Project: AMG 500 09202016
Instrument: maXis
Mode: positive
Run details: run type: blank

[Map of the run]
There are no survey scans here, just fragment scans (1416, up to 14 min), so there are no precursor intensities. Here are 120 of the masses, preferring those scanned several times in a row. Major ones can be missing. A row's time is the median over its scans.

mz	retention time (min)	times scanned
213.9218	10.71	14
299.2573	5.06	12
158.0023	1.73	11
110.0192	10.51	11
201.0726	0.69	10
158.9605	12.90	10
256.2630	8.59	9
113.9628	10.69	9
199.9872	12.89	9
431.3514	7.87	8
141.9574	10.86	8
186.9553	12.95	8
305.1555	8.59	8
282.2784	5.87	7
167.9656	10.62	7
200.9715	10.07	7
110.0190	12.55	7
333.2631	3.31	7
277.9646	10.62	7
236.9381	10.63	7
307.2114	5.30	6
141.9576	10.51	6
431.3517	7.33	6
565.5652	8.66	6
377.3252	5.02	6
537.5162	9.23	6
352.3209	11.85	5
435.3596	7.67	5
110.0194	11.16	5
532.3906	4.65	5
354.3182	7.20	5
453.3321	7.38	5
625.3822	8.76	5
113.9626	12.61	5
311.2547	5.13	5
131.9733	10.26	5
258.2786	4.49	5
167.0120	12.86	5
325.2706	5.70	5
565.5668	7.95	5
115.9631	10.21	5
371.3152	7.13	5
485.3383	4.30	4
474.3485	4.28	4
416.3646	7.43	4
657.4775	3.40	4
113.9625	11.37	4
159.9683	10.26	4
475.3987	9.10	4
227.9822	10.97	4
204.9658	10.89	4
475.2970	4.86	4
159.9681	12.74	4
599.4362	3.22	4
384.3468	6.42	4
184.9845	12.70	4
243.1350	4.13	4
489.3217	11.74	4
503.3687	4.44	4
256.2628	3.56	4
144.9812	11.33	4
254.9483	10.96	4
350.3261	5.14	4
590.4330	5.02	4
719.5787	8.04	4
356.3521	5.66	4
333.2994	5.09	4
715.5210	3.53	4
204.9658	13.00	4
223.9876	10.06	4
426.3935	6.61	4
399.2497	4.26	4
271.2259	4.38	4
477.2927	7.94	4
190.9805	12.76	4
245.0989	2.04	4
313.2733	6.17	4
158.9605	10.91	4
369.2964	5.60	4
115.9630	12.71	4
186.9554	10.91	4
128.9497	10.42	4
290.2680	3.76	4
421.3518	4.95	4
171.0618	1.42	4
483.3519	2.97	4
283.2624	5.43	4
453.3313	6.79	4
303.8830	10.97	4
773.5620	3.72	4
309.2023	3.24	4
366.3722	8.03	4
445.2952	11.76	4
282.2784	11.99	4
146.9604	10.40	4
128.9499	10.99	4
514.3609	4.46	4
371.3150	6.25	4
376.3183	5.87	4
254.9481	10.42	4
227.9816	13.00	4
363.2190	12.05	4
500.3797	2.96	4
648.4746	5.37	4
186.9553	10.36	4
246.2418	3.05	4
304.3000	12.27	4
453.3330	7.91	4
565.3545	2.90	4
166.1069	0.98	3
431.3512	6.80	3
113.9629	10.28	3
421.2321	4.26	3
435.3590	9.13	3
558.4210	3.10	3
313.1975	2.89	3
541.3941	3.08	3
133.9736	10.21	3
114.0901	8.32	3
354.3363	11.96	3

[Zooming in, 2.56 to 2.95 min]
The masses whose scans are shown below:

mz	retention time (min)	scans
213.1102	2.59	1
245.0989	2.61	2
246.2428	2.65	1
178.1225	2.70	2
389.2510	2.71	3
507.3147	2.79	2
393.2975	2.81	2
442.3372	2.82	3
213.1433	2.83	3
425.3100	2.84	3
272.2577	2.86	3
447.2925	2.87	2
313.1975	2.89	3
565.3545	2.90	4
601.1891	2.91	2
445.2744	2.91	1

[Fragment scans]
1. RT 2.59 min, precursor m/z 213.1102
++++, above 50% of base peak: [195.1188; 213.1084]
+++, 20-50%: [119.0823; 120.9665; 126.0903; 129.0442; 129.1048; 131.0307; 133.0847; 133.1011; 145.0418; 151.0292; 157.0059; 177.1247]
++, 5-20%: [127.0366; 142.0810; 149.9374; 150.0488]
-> Fragments with one fitting formula: 133.1011 C10H13+.

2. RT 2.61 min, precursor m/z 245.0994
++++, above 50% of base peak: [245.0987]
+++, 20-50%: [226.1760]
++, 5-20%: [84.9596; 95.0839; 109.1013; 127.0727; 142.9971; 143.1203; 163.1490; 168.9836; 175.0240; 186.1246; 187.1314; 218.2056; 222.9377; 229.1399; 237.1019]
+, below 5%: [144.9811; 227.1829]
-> No confident match or formula.

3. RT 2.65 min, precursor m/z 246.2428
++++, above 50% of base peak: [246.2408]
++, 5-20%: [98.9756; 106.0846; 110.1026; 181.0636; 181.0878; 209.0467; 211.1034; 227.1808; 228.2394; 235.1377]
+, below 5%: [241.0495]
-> Best ion formula, uncertain: C14H32NO2+.

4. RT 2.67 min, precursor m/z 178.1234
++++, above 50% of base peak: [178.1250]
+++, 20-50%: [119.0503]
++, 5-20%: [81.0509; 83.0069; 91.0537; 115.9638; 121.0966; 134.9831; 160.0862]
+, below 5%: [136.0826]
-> Losses from the precursor: C3H9N to 119.0503. Fragments with one fitting formula: 91.0537 C7H7+. Commonly read as 91.0537 (benzyl or tropylium), though other structures fit.

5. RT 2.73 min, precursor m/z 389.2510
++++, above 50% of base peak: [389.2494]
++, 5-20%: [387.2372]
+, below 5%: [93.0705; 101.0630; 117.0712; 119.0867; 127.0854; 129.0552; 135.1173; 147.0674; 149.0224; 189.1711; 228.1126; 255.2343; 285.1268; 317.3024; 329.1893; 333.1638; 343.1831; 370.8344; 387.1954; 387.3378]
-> Fragments with one fitting formula: 135.1173 C10H15+, 129.0552 C6H9O3+.

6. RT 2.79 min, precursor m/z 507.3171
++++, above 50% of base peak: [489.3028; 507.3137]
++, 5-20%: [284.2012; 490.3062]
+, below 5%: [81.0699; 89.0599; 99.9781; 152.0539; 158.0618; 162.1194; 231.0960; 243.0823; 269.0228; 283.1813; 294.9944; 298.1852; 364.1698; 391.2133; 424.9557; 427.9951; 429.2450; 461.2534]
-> Fragments with one fitting formula: 89.0599 C4H9O2+, 81.0699 C6H9+.

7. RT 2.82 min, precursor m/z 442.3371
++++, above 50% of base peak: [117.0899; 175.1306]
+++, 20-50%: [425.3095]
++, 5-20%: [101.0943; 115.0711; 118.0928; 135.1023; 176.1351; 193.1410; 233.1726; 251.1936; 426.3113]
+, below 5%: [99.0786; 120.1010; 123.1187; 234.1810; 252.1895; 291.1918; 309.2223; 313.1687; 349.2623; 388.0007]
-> Tentatively PPG (7), CC(O)COC(C)COC(C)COC(C)COC(C)COC(C)COC(C)CO or a related isomer (C21H44O8, [M+NH4]+). Another ion of the same compound would help confirm this. Confidence 0.56.
Peak formulas, by exact mass: m/z 117.0899 C6H13O2+; m/z 135.1023 C6H15O3+; m/z 425.3095 C21H45O8+

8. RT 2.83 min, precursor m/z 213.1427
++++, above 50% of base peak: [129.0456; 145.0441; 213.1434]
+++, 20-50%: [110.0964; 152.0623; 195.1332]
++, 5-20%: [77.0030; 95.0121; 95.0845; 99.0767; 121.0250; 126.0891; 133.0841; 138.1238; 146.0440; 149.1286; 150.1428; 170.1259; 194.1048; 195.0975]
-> Fragments with one fitting formula: 110.0964 C7H12N+.

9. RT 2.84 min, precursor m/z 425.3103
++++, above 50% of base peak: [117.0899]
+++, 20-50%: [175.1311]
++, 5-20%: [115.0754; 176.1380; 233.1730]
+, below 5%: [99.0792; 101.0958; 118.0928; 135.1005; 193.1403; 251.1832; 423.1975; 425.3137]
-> Appears at about the same time as scan 7, and the two masses fit one molecule, C21H44O8, as [M+NH4]+ there and [M+H]+ here. Tentatively PPG (7), CC(O)COC(C)COC(C)COC(C)COC(C)COC(C)COC(C)CO (C21H44O8, [M+H]+). Confidence 0.67. Likely class: Organooxygen compounds.
Peak formulas, by exact mass: m/z 115.0754 C6H11O2+; m/z 117.0899 C6H13O2+; m/z 135.1005 C6H15O3+; m/z 233.1730 C12H25O4+; m/z 425.3137 C21H45O8+ precursor
Ranked candidates for C21H44O8 [M+H]+: PPG (7), CC(O)COC(C)COC(C)COC(C)COC(C)COC(C)COC(C)CO: 0.67; CC(O)COCC(C)OCC(C)OCC(C)OCC(C)OCC(C)OCC(C)O: 0.07; OCCCOCCCOCCCOCCCOCCCOCCCOCCCO: 0.06; not listed: 0.20

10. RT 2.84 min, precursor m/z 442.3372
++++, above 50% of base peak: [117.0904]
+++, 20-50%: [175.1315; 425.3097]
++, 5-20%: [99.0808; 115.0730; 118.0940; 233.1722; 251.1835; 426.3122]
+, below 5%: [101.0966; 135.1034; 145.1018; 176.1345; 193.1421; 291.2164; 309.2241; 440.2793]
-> Likely PPG (7), CC(O)COC(C)COC(C)COC(C)COC(C)COC(C)COC(C)CO (C21H44O8, [M+NH4]+). Confidence 0.74. Likely class: Organooxygen compounds.
Peak formulas, by exact mass: m/z 99.0808 C6H11O+; m/z 117.0904 C6H13O2+; m/z 175.1315 C9H19O3+; m/z 251.1835 C12H27O5+; m/z 425.3097 C21H45O8+
Ranked candidates for C21H44O8 [M+NH4]+: PPG (7), CC(O)COC(C)COC(C)COC(C)COC(C)COC(C)COC(C)CO: 0.74; CC(O)COCC(C)OCC(C)OCC(C)OCC(C)OCC(C)OCC(C)O: 0.04; not listed: 0.22

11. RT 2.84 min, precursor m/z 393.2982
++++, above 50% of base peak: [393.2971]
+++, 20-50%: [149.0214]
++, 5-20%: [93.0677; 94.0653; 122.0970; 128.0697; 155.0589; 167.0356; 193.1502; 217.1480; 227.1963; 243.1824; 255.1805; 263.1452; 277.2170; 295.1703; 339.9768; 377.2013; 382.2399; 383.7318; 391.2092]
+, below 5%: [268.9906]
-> Fragments with one fitting formula: 122.0970 C8H12N+, 94.0653 C6H8N+.

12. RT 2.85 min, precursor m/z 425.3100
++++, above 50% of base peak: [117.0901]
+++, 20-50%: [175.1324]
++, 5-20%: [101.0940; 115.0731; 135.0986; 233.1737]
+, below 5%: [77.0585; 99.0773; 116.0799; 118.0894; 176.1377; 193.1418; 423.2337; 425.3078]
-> Comes out with scan 10, and together they fit one molecule, C21H44O8, as [M+NH4]+ there and [M+H]+ here. Likely PPG (7), CC(O)COC(C)COC(C)COC(C)COC(C)COC(C)COC(C)CO (C21H44O8, [M+H]+). A better scan would help confirm this. Confidence 0.72.
Peak formulas, by exact mass: m/z 117.0901 C6H13O2+; m/z 175.1324 C9H19O3+; m/z 233.1737 C12H25O4+; m/z 425.3078 C21H45O8+ precursor
Ranked candidates for C21H44O8 [M+H]+: PPG (7), CC(O)COC(C)COC(C)COC(C)COC(C)COC(C)COC(C)CO: 0.72; not listed: 0.28

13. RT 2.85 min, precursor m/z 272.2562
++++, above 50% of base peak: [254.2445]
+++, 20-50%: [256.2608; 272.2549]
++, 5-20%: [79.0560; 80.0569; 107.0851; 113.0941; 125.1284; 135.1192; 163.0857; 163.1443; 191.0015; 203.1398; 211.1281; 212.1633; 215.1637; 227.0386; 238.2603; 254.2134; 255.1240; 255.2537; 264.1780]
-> Ion formula C16H34NO2+; adduct and structure open. A better scan would help confirm this. Some main peaks are unassigned, so the spectrum may be mixed.

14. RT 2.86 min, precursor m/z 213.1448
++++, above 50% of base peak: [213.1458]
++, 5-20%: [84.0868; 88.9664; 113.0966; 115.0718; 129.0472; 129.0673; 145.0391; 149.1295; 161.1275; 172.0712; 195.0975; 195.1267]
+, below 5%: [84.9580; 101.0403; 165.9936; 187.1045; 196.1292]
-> Losses from the precursor: CH2O2 + H2O to 149.1295.

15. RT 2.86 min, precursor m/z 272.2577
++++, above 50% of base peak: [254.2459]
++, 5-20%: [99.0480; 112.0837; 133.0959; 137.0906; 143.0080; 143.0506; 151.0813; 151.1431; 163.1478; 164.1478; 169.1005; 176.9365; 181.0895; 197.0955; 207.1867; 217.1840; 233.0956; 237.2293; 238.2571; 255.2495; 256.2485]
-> Ion formula C16H34NO2+; adduct and structure open. Confidence 0.92.
Peak formulas, by exact mass: m/z 254.2459 C16H32NO+
Ranked candidates for C16H33NO2 [M+H]+: 3-dehydrohexadecasphinganine, CCCCCCCCCCCCCC(=O)C(N)CO: 0.10; not listed: 0.90

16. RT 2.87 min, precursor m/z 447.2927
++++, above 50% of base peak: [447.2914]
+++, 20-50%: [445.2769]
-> Comes out with scan 10, and the two masses fit one molecule, C21H44O8, as [M+NH4]+ there and [M+Na]+ here. That would make the ion C21H44NaO8+.

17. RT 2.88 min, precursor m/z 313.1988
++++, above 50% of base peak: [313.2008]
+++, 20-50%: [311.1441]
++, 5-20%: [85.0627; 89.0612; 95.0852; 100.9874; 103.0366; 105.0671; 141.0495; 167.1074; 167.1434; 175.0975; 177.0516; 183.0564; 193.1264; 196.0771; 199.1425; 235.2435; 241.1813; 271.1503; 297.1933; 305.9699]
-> Losses from the precursor: C3H6 to 271.1503. Fragments with one fitting formula: 95.0852 C7H11+.

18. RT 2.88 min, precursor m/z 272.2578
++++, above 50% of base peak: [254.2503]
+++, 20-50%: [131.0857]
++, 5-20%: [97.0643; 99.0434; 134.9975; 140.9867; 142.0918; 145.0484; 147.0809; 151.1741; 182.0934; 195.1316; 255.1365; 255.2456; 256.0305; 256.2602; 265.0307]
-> Best ion formula, uncertain: C16H34NO2+.

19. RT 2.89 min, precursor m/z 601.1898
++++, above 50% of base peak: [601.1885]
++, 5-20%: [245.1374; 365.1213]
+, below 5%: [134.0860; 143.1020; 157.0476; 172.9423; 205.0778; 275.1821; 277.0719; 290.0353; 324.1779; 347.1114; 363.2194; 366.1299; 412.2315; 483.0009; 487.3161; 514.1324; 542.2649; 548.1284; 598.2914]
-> Best ion formula, uncertain: C28H34NaO13+.

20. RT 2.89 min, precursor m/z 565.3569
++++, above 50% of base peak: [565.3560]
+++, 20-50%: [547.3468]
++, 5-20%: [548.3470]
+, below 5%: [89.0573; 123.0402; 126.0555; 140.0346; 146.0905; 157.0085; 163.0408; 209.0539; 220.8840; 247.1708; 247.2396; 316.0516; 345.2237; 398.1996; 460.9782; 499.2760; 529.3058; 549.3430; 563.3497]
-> Losses from the precursor: H2O to 547.3468. Fragments with one fitting formula: 140.0346 C6H6NO3+, 126.0555 C6H8NO2+.

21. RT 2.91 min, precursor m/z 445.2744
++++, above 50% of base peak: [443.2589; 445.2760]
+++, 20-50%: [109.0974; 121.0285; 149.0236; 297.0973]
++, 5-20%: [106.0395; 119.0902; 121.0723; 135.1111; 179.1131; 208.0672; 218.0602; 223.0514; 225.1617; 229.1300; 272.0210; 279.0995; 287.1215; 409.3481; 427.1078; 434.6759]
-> Fragments with one fitting formula: 106.0395 C5H4N3+.

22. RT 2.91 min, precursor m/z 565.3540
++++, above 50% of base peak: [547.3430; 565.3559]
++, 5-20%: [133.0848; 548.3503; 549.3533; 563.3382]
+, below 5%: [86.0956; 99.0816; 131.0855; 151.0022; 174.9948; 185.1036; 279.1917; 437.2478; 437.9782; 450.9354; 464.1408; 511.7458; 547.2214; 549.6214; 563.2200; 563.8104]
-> Best ion formula, uncertain: C36H45N4O2+. Confidence 0.60. Likely class: Harmala alkaloids.
Peak formulas, by exact mass: m/z 86.0956 C5H12N+; m/z 131.0855 C10H11+; m/z 185.1036 C7H13N4O2+; m/z 437.2478 C31H33O2+; m/z 547.3430 C36H43N4O+; m/z 548.3503 C36H44N4O+•; m/z 565.3559 C36H45N4O2+ precursor
Ranked candidates for C36H44N4O2 [M+H]+: OC12C=C(c3nccc4c3[nH]c3ccccc34)C3CCN(CCCCC=CCC1)CC31CC34CCC(CCCN3C21)O4: 0.18; manzamine E, O=C1CCCN2C(CC1)CC13CN4CCCCC=CCCC(O)(C=C(c5nccc6c5[nH]c5ccccc56)C1CC4)C23: 0.13; Oc1cccc2c1[nH]c1c(C3=CC4CCN5CCCCC=CCCC3(O)C3N6CCCCC=CC6CC43C5)nccc12: 0.04; not listed: 0.65

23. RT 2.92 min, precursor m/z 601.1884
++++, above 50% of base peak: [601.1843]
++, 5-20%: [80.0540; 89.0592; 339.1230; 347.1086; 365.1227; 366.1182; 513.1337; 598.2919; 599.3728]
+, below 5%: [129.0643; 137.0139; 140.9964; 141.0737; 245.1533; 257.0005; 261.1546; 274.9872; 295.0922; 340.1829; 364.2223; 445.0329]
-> Best ion formula, uncertain: C28H34NaO13+.

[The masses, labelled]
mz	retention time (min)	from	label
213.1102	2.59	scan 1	no label
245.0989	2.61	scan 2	no label
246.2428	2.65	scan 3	tentatively C14H32NO2+
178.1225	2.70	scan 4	no label
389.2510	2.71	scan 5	no label
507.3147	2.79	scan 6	no label
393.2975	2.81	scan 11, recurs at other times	no label (perhaps background, or a peak's tail)
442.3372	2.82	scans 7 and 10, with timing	probably [M+NH4]+ of the molecule that gives 425.3100 (likely PPG (7)), usually a lab contaminant
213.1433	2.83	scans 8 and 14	no label
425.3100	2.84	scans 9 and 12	likely PPG (7), C21H44O8 [M+H]+, usually a lab contaminant
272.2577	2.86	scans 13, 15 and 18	probably C16H34NO2+ (the spectrum may be mixed)
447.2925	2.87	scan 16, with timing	probably [M+Na]+ of the molecule that gives 425.3100 (likely PPG (7)), usually a lab contaminant
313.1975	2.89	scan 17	no label
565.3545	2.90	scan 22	tentatively C36H45N4O2+
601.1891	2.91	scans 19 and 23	tentatively C28H34NaO13+
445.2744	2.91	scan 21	no label

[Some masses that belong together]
- At 2.84 min, 3 masses probably come from one molecule, likely PPG (7) (C21H44O8), usually a lab contaminant: 425.3100 [M+H]+, 447.2925 [M+Na]+ and 442.3372 [M+NH4]+.